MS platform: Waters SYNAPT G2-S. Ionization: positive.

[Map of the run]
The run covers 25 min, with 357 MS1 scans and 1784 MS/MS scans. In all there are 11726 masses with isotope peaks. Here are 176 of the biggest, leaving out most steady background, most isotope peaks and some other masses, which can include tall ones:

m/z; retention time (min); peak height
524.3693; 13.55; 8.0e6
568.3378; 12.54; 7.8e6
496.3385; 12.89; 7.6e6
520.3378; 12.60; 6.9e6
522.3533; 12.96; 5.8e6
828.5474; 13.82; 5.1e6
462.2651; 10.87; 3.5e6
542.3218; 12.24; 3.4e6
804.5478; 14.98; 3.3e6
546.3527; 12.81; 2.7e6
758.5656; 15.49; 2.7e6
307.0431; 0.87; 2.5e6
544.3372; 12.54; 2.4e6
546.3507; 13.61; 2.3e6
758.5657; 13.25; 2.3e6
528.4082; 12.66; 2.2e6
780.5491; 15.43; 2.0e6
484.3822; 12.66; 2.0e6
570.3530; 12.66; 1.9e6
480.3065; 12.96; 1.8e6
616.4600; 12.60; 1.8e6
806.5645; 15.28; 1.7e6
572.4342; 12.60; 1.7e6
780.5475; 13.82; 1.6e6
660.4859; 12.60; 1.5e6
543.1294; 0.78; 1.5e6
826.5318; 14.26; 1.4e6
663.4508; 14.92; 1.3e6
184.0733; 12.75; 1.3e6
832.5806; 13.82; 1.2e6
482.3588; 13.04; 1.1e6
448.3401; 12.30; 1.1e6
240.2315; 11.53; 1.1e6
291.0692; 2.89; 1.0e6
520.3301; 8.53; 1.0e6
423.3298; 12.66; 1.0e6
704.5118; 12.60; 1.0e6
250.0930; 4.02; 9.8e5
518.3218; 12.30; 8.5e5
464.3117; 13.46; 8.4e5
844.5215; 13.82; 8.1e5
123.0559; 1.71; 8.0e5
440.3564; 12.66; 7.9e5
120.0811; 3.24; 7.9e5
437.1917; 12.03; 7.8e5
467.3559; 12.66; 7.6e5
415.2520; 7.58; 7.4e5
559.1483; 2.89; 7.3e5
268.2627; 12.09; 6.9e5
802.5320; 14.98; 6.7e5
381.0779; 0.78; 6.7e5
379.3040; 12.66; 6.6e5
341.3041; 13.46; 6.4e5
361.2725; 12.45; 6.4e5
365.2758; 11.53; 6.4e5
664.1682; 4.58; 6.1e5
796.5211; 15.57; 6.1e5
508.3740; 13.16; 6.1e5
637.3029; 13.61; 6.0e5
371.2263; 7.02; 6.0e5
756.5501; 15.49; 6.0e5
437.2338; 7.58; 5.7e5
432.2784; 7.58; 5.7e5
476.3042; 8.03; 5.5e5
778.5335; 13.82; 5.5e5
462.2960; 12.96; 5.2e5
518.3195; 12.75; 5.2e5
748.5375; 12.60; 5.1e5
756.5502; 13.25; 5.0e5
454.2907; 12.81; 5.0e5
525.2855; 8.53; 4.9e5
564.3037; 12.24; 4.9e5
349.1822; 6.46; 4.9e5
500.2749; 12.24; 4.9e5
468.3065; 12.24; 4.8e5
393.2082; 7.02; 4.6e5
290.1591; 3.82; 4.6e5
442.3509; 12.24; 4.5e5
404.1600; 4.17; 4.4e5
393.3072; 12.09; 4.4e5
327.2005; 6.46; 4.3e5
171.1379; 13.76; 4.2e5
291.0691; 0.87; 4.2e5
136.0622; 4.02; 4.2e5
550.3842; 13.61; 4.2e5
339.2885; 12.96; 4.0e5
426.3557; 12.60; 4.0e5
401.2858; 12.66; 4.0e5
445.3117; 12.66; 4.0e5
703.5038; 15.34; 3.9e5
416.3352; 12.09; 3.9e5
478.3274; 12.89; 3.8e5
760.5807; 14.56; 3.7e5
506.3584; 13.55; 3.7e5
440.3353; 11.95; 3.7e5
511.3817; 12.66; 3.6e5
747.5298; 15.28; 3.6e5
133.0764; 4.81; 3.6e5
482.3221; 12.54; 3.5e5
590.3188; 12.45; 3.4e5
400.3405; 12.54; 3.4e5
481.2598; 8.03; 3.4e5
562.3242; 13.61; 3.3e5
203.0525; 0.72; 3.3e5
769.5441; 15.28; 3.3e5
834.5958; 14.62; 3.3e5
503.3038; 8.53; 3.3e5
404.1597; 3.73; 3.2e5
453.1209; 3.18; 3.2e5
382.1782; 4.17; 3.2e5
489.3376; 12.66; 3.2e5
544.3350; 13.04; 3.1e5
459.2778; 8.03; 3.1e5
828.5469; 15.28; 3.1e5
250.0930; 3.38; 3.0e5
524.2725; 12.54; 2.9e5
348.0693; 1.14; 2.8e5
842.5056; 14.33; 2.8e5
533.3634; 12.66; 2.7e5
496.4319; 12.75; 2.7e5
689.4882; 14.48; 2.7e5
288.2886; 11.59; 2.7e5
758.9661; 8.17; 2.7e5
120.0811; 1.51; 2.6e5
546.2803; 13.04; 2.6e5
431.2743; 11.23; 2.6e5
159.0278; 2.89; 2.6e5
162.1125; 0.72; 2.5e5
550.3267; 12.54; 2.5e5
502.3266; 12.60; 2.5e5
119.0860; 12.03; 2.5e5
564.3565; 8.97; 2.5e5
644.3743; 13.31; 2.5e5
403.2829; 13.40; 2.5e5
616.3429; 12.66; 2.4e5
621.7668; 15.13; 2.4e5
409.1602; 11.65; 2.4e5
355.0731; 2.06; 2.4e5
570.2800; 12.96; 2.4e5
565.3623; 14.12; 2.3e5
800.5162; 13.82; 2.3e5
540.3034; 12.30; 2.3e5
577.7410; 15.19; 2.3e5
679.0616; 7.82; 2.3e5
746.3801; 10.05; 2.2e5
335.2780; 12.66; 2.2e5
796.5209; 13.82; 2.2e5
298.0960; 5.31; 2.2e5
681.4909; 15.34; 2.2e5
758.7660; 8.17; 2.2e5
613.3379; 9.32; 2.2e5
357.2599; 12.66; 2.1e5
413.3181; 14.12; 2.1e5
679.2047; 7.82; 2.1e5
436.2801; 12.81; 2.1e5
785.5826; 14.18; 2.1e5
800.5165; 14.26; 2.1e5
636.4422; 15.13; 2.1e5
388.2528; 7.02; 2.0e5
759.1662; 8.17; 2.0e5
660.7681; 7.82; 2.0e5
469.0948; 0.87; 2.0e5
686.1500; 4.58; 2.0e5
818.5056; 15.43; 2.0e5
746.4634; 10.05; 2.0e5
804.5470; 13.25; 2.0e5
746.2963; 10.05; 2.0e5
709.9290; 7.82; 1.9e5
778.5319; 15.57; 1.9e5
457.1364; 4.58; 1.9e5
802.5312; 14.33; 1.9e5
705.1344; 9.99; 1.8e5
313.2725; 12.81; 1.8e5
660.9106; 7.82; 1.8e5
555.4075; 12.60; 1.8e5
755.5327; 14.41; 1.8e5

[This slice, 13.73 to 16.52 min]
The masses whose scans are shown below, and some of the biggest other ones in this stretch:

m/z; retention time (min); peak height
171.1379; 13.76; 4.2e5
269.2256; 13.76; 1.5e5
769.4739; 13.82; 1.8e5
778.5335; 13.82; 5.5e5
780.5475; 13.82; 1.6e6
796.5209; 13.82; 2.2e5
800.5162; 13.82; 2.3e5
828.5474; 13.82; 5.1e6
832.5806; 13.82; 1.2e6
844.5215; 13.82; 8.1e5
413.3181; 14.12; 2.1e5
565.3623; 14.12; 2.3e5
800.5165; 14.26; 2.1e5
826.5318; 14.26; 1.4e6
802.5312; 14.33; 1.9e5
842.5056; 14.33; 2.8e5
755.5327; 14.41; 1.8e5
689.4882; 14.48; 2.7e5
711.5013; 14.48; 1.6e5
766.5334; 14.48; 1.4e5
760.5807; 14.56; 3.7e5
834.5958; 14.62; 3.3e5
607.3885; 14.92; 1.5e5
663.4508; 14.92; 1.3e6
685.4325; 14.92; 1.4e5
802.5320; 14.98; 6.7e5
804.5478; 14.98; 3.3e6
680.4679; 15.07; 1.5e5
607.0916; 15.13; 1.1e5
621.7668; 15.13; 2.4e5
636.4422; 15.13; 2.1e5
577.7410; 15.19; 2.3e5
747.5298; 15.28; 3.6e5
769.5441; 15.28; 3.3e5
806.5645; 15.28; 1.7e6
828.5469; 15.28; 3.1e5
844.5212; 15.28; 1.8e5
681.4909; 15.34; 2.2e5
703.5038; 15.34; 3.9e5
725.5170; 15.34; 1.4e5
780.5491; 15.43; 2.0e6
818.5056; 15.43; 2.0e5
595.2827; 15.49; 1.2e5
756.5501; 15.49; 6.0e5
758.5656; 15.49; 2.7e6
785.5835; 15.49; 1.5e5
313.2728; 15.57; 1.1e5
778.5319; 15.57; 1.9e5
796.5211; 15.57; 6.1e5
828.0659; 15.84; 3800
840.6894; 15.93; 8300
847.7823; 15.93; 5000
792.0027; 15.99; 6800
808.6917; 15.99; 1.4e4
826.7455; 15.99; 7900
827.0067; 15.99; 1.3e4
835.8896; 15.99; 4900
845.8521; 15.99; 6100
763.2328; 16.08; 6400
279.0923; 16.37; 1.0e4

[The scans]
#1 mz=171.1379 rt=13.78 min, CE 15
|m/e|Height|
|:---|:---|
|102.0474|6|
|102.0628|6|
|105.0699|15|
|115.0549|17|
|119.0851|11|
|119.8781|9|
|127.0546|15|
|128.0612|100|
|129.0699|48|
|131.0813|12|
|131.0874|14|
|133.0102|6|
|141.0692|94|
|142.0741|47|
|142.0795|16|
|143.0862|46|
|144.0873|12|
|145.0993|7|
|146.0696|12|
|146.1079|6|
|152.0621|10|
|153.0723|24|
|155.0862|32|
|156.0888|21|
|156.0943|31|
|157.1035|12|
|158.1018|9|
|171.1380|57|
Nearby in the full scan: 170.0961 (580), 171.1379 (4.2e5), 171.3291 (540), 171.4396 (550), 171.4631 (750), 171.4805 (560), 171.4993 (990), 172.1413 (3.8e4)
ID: Best ion formula, uncertain: C10H19O2+. Some main peaks are unassigned, so the spectrum may be mixed.

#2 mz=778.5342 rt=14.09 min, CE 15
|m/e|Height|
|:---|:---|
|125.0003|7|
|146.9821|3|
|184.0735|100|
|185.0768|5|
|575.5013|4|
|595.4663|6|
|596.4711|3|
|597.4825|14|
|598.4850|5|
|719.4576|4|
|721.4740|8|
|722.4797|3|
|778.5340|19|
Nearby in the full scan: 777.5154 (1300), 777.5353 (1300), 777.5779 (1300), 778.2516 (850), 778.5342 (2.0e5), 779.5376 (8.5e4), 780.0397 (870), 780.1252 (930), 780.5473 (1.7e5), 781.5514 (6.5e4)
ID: Ion C44H77NO8P+, likely [M+H]+ of C44H76NO8P; structure open. Confidence 0.89.
Peak formulas, by exact mass: 778.5340: precursor; 575.5013: C37H67O4+; 184.0735: C5H15NO4P+; 125.0003: C2H6O4P+

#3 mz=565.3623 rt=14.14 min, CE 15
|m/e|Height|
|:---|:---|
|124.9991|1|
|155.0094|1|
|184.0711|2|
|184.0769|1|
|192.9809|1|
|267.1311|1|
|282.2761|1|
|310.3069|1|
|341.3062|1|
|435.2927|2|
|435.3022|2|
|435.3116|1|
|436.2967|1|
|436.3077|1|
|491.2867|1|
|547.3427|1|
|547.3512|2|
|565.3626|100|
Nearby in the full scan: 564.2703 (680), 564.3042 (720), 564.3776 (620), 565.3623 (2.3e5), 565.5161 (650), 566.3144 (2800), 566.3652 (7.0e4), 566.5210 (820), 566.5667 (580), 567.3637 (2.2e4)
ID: Ranked ion formulas (unconfirmed): C26H53N4O7S+, score 0.26.

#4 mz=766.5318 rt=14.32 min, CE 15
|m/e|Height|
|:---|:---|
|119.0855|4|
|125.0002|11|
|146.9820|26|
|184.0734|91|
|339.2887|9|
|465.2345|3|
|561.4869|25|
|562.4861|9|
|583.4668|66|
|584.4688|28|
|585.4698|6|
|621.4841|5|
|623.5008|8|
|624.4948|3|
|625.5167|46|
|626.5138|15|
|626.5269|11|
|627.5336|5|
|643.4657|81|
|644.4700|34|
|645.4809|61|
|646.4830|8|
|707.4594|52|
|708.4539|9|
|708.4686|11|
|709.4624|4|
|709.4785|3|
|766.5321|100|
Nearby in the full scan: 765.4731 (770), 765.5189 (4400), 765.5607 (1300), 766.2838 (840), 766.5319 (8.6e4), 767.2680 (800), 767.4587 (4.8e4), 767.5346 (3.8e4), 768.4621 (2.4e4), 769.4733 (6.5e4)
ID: Best ion formula, uncertain: C41H78NNaO8P+. Confidence 0.76.
Peak formulas, by exact mass: 766.5321: precursor; 708.4686: C38H70NaO8P+•; 707.4594: C38H69NaO8P+ (C3H9N lost); 645.4809: C34H71NaO7P+; 643.4657: C34H69NaO7P+; 627.5336: C39H72NaO4+; 625.5167: C39H70NaO4+; 146.9820: C2H5NaO4P+; 119.0855: C9H11+

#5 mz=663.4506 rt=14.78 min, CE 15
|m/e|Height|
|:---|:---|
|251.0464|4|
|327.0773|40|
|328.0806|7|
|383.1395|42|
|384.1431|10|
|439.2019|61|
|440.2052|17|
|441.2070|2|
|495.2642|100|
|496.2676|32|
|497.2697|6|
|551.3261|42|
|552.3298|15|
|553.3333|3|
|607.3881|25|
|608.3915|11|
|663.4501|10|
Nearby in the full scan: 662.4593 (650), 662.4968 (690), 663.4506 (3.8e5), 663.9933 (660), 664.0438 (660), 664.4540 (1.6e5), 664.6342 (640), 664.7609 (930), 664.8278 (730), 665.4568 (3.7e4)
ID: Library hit: Tris(2,4-di-tert-butylphenyl)phosphate; C42H63O4P; [M+H]+; CC(C)(C)c1ccc(OP(=O)(Oc2ccc(C(C)(C)C)cc2C(C)(C)C)Oc2ccc(C(C)(C)C)cc2C(C)(C)C)c(C(C)(C)C)c1. Regioisomers cannot be ruled out by MS2.
Peak formulas, by exact mass: 663.4501: precursor; 495.2642: C30H40O4P+; 439.2019: C26H32O4P+; 383.1395: C22H24O4P+; 327.0773: C18H16O4P+

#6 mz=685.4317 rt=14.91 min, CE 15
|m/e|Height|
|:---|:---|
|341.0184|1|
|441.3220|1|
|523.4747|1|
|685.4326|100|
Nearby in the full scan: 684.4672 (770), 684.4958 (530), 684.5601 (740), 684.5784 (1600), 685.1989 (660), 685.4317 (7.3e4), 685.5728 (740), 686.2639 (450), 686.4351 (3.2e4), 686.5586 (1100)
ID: Elutes with scan 5, and together they fit one molecule, C42H63O4P, as [M+H]+ there and [M+Na]+ here. So this ion is probably C42H63NaO4P+.

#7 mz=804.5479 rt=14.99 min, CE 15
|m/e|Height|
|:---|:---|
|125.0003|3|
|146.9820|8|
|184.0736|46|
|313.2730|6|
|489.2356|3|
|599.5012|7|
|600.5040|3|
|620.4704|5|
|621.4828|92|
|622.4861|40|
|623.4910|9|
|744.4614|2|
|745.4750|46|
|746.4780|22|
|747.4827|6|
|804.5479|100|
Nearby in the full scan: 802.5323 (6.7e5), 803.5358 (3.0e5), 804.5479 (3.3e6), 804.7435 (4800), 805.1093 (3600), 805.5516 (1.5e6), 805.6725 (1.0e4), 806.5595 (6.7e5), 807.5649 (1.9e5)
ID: Tentatively the lipid PC 36:4 (C44H80NO8P, [M+Na]+). Confidence 0.60.
Peak formulas, by exact mass: 804.5479: precursor; 745.4750: C41H71NaO8P+ (C3H9N lost); 313.2730: C19H37O3+; 146.9820: C2H5NaO4P+

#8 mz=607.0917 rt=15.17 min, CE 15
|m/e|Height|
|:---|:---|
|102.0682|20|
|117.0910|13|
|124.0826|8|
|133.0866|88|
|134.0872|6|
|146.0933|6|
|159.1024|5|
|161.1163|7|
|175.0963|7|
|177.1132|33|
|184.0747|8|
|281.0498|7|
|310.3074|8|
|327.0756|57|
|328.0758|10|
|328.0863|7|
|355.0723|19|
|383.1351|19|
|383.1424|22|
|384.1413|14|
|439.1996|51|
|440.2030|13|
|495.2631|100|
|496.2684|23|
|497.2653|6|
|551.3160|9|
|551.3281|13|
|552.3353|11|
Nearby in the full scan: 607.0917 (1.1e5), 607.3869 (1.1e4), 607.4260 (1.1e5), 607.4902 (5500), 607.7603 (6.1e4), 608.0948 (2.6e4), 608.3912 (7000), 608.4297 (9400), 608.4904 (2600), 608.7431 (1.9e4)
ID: By mass alone: 159.1024 C8H15O3+, 133.0866 C6H13O3+. The spectrum may be mixed.

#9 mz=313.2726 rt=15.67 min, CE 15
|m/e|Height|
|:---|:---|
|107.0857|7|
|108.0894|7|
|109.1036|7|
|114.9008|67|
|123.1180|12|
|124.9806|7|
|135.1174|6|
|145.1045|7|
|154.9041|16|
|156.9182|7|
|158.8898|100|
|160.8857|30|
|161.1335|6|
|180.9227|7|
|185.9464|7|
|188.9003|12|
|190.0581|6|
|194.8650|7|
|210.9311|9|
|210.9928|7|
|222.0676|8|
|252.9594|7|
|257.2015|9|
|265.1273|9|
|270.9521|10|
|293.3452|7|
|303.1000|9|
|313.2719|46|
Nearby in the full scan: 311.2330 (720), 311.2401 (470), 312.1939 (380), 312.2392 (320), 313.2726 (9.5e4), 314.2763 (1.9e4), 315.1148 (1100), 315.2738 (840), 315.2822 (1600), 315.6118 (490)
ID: Best ion formula, uncertain: C19H37O3+. Some main peaks are unassigned, so the spectrum may be mixed.

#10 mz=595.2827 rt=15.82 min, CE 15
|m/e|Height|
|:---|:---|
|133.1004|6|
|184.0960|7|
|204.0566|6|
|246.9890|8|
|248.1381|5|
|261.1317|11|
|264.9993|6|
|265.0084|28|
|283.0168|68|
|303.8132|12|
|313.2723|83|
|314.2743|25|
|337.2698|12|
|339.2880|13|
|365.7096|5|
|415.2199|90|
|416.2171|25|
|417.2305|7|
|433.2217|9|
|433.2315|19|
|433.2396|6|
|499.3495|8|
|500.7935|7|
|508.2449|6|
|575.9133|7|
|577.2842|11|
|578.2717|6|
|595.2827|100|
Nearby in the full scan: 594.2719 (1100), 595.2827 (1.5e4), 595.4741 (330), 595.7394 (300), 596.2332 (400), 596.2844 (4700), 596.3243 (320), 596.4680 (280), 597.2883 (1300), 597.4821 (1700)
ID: The ion is C25H49NaO12P+. This scan alone may not settle the call.

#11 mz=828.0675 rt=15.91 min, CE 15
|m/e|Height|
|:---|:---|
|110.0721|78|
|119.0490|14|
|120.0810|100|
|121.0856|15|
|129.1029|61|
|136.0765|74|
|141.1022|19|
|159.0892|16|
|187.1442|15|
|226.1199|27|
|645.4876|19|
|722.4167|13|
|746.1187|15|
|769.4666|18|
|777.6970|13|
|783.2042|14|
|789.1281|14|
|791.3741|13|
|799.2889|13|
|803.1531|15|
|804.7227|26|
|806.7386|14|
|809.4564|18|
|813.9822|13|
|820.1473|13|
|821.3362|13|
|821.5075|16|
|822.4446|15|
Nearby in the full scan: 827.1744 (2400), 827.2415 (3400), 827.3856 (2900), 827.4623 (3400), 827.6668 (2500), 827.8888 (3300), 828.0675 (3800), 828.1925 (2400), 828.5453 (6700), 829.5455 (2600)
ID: By mass alone: 136.0765 C8H10NO+, 129.1029 C6H13N2O+, 120.0810 C8H10N+. The spectrum may be mixed.

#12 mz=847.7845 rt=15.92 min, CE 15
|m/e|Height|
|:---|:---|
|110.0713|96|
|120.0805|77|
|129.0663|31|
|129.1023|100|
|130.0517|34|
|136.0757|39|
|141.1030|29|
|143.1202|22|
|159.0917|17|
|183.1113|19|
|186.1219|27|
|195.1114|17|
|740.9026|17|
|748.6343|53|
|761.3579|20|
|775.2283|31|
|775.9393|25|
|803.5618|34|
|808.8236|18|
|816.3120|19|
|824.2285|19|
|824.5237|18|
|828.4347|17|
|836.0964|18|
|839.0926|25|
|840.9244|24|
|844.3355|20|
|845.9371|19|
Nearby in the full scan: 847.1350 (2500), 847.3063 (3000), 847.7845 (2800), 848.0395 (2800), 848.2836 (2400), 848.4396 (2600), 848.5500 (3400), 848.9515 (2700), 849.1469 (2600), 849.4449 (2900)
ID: By mass alone: 159.0917 C10H11N2+, 141.1030 C7H13N2O+, 136.0757 C8H10NO+, 129.1023 C6H13N2O+, 129.0663 C5H9N2O2+, 120.0805 C8H10N+, 110.0713 C5H8N3+. The spectrum may be mixed.

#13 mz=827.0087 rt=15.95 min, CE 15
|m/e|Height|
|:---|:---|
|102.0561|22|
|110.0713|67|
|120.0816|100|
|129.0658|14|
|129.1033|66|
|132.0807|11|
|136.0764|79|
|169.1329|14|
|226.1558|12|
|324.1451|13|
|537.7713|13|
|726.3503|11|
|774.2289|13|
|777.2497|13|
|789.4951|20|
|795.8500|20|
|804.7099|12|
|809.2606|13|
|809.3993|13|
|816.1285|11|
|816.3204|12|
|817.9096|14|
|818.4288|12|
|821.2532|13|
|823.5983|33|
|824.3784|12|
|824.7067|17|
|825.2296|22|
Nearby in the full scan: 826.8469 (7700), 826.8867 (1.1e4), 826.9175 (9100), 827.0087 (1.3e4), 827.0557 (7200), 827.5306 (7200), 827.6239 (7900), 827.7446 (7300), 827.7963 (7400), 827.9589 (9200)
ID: By mass alone: 136.0764 C8H10NO+, 132.0807 C9H10N+, 129.0658 C5H9N2O2+, 120.0816 C8H10N+, 110.0713 C5H8N3+. The spectrum may be mixed.

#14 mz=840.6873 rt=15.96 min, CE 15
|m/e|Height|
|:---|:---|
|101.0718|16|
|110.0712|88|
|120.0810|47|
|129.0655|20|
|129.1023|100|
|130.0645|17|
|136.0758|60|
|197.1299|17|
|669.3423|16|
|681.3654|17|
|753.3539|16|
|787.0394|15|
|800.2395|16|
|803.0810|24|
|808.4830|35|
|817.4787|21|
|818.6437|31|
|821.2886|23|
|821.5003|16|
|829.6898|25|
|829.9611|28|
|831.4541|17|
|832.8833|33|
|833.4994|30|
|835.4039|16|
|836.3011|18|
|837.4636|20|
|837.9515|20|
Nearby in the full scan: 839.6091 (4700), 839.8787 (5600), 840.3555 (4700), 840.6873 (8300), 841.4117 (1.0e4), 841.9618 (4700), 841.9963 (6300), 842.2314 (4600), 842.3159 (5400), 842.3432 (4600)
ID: By mass alone: 136.0758 C8H10NO+, 130.0645 C9H8N+, 129.1023 C6H13N2O+, 129.0655 C5H9N2O2+, 120.0810 C8H10N+, 110.0712 C5H8N3+, 101.0718 C4H9N2O+. The spectrum may be mixed.

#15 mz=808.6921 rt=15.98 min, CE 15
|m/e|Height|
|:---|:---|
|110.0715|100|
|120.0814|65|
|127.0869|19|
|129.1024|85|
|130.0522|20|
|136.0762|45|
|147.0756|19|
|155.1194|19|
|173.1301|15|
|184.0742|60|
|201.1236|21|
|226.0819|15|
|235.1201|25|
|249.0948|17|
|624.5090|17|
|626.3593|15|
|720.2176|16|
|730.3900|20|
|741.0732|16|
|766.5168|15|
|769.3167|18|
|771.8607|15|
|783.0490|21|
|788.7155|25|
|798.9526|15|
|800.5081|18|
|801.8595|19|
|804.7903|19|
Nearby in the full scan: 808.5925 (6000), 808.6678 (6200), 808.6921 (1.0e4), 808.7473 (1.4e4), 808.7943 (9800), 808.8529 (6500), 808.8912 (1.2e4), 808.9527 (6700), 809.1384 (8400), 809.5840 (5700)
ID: By mass alone: 136.0762 C8H10NO+, 129.1024 C6H13N2O+, 127.0869 C6H11N2O+, 120.0814 C8H10N+, 110.0715 C5H8N3+. The spectrum may be mixed.

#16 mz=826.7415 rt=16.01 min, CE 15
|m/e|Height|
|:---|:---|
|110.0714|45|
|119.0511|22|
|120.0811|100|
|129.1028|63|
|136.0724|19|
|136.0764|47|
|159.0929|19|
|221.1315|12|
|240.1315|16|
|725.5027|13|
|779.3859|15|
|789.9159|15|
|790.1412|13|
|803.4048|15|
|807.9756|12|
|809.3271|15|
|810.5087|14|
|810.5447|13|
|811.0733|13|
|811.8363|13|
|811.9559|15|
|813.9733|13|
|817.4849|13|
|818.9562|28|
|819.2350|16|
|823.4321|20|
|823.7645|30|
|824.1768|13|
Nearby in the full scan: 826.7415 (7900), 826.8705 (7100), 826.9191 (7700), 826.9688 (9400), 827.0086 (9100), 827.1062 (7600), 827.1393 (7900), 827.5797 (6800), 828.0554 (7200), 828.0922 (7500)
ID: By mass alone: 136.0764 C8H10NO+, 129.1028 C6H13N2O+, 120.0811 C8H10N+, 110.0714 C5H8N3+. The spectrum may be mixed.

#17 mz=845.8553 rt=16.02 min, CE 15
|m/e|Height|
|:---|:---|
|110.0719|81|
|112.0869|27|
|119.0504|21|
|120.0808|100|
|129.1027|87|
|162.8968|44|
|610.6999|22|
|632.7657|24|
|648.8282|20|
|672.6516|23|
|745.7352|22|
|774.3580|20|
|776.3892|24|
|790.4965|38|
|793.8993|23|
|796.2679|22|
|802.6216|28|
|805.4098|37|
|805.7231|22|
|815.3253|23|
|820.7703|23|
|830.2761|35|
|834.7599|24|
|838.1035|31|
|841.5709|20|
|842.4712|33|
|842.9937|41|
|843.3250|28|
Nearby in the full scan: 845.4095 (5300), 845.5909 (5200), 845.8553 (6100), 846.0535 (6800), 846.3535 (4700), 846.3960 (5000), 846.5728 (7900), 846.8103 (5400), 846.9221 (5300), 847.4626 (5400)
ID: By mass alone: 129.1027 C6H13N2O+, 120.0808 C8H10N+, 112.0869 C5H10N3+. The spectrum may be mixed.

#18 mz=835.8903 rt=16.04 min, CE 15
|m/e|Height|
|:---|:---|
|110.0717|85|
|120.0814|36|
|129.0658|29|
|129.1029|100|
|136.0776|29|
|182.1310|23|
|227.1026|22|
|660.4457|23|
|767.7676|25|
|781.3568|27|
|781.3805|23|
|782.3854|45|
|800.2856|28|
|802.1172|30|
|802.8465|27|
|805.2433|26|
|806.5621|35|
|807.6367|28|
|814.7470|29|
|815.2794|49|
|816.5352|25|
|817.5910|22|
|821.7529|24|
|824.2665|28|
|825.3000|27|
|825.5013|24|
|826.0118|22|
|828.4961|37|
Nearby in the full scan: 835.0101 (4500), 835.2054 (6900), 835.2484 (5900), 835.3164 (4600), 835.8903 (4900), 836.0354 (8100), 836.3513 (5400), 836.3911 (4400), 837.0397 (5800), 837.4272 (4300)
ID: By mass alone: 129.1029 C6H13N2O+, 129.0658 C5H9N2O2+, 120.0814 C8H10N+. The spectrum may be mixed.

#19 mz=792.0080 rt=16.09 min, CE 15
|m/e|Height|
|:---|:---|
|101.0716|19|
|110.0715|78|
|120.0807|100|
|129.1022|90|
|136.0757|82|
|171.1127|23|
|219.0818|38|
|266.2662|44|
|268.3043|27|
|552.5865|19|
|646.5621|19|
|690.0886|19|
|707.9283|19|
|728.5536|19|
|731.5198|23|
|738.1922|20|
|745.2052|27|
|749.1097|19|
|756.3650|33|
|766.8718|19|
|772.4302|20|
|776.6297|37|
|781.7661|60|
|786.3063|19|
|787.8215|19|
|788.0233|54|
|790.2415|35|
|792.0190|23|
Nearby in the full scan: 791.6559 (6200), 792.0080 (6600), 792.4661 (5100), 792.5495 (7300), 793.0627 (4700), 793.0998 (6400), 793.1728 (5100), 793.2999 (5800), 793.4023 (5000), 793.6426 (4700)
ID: By mass alone: 136.0757 C8H10NO+, 120.0807 C8H10N+, 110.0715 C5H8N3+, 101.0716 C4H9N2O+. The spectrum may be mixed.

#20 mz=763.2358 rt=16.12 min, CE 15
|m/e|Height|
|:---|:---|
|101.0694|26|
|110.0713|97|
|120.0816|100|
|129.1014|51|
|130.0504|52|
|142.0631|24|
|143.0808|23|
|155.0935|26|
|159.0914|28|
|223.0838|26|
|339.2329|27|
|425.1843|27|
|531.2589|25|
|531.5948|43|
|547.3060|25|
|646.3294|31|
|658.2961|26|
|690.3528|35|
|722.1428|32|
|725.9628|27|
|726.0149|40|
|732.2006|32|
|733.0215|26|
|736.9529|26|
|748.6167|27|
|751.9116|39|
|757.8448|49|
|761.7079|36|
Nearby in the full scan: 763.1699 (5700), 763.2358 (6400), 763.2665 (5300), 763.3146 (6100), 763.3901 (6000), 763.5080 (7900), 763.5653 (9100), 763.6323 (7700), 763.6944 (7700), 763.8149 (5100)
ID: By mass alone: 159.0914 C10H11N2+, 130.0504 C5H8NO3+, 120.0816 C8H10N+, 110.0713 C5H8N3+. The spectrum may be mixed.

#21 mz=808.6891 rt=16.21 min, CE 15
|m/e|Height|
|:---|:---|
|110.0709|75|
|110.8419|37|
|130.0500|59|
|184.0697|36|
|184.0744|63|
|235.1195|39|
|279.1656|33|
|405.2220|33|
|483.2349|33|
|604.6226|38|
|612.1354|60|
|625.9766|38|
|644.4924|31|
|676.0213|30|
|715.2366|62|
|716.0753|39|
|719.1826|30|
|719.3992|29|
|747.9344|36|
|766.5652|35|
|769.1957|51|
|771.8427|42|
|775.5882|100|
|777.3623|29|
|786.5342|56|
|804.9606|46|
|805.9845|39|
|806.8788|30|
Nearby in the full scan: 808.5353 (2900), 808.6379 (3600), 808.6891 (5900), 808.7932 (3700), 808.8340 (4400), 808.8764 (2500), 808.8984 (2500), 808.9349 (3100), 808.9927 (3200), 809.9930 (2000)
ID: By mass alone: 130.0500 C5H8NO3+, 110.0709 C5H8N3+. The spectrum may be mixed.

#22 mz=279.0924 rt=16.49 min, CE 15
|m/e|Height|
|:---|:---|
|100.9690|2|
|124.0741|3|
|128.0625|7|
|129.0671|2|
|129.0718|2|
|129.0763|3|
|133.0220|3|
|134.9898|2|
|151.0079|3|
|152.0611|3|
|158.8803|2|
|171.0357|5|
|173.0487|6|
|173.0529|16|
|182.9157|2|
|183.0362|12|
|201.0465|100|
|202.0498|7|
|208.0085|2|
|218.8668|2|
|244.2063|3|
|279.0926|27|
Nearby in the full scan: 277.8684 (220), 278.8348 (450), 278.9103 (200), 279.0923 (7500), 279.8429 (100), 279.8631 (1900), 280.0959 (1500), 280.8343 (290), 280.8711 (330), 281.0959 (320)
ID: [M+H]+ of C18H15OP, probably Triphenylphosphine oxide, O=P(c1ccccc1)(c1ccccc1)c1ccccc1. This scan alone may not settle the call. Confidence 0.78.
Ranked candidates for C18H15OP [M+H]+: Triphenylphosphine oxide, O=P(c1ccccc1)(c1ccccc1)c1ccccc1, p=78%; not listed, p=22%
Peak formulas, by exact mass: 279.0926: precursor; 201.0465: C12H10OP+ (C6H6 lost)

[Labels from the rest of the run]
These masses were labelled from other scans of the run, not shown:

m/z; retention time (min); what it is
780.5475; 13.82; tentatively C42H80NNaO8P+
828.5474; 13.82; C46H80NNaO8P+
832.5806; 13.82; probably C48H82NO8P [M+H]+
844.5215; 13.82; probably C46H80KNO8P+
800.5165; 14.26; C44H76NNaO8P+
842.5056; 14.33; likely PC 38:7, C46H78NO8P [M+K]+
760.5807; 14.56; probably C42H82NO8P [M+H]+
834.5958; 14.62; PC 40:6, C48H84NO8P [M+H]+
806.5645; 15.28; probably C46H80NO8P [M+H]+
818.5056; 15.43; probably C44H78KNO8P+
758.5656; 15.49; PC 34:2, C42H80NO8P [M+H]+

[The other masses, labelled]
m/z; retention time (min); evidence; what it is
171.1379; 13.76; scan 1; tentatively C10H19O2+ (the spectrum may be mixed)
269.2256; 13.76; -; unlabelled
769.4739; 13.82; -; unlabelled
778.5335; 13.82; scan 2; probably C44H76NO8P [M+H]+
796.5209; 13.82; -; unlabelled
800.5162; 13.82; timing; probably [M+Na]+ of the molecule that gives 778.5335 (C44H76NO8P)
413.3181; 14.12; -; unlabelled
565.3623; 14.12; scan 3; unlabelled
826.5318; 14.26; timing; probably [M+Na]+ of the molecule that gives 842.5056 (likely PC 38:7)
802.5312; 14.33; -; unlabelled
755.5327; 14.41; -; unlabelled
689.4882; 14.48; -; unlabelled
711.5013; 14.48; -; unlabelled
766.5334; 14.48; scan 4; tentatively C41H78NNaO8P+
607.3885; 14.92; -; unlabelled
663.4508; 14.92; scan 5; putatively Tris(2,4-di-tert-butylphenyl)phosphate, C42H63O4P [M+H]+, usually a lab contaminant
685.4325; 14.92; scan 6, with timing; probably [M+Na]+ of the molecule that gives 663.4508 (putatively Tris(2,4-di-tert-butylphenyl)phosphate), usually a lab contaminant
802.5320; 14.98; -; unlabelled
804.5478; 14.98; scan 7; tentatively PC 36:4, C44H80NO8P [M+Na]+
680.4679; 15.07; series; probably a PEG-type polymer or detergent, in a series 44.026 Da apart in neutral mass
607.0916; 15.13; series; probably a PEG-type polymer or detergent, in a series 44.026 Da apart in neutral mass
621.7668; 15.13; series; probably a PEG-type polymer or detergent, in a series 44.026 Da apart in neutral mass
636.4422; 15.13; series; probably a PEG-type polymer or detergent, in a series 44.026 Da apart in neutral mass
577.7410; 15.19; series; probably a PEG-type polymer or detergent, in a series 44.026 Da apart in neutral mass
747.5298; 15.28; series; probably a PEG-type polymer or detergent, in a series 44.026 Da apart in neutral mass
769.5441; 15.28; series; probably a PEG-type polymer or detergent, in a series 44.026 Da apart in neutral mass
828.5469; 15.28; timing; probably [M+Na]+ of the molecule that gives 806.5645 (C46H80NO8P)
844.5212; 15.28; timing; probably [M+K]+ of the molecule that gives 806.5645 (C46H80NO8P)
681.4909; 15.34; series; probably a PEG-type polymer or detergent, in a series 44.026 Da apart in neutral mass
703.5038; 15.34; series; probably a PEG-type polymer or detergent, in a series 44.026 Da apart in neutral mass
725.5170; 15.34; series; probably a PEG-type polymer or detergent, in a series 44.026 Da apart in neutral mass
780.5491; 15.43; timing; probably [M+Na]+ of the molecule that gives 758.5656 (PC 34:2)
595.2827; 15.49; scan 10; probably C25H49NaO12P+
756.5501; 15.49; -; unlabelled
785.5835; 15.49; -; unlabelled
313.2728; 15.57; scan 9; tentatively C19H37O3+ (the spectrum may be mixed)
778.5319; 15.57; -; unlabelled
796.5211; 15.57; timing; probably [M+K]+ of the molecule that gives 758.5656 (PC 34:2)
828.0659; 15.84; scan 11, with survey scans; probably an isotope peak of 827.4120
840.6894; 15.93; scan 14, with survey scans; probably an isotope peak of 840.3518
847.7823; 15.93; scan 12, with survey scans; probably an isotope peak of 847.1362
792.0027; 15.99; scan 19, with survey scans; probably an isotope peak of 791.6649
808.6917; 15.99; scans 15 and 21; unlabelled
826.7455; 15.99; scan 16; unlabelled
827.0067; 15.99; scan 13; unlabelled
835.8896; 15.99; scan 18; unlabelled
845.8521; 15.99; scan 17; unlabelled
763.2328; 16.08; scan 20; unlabelled
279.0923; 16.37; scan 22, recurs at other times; likely Triphenylphosphine oxide, C18H15OP [M+H]+, usually a lab contaminant (perhaps background, or a peak's tail)

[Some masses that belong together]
- At 13.82 min, 2 masses probably come from one molecule, C44H76NO8P: 778.5335 [M+H]+ and 800.5162 [M+Na]+.
- At 14.33 min, 2 masses probably come from one molecule, likely PC 38:7 (C46H78NO8P): 842.5056 [M+K]+ and 826.5318 [M+Na]+.
- At 14.92 min, 2 masses probably come from one molecule, putatively Tris(2,4-di-tert-butylphenyl)phosphate (C42H63O4P), usually a lab contaminant: 663.4508 [M+H]+ and 685.4325 [M+Na]+.
- At 15.28 min, 3 masses probably come from one molecule, C46H80NO8P: 806.5645 [M+H]+, 828.5469 [M+Na]+ and 844.5212 [M+K]+.
- At 15.49 min, 3 masses probably come from one molecule, PC 34:2 (C42H80NO8P): 758.5656 [M+H]+, 780.5491 [M+Na]+ and 796.5211 [M+K]+.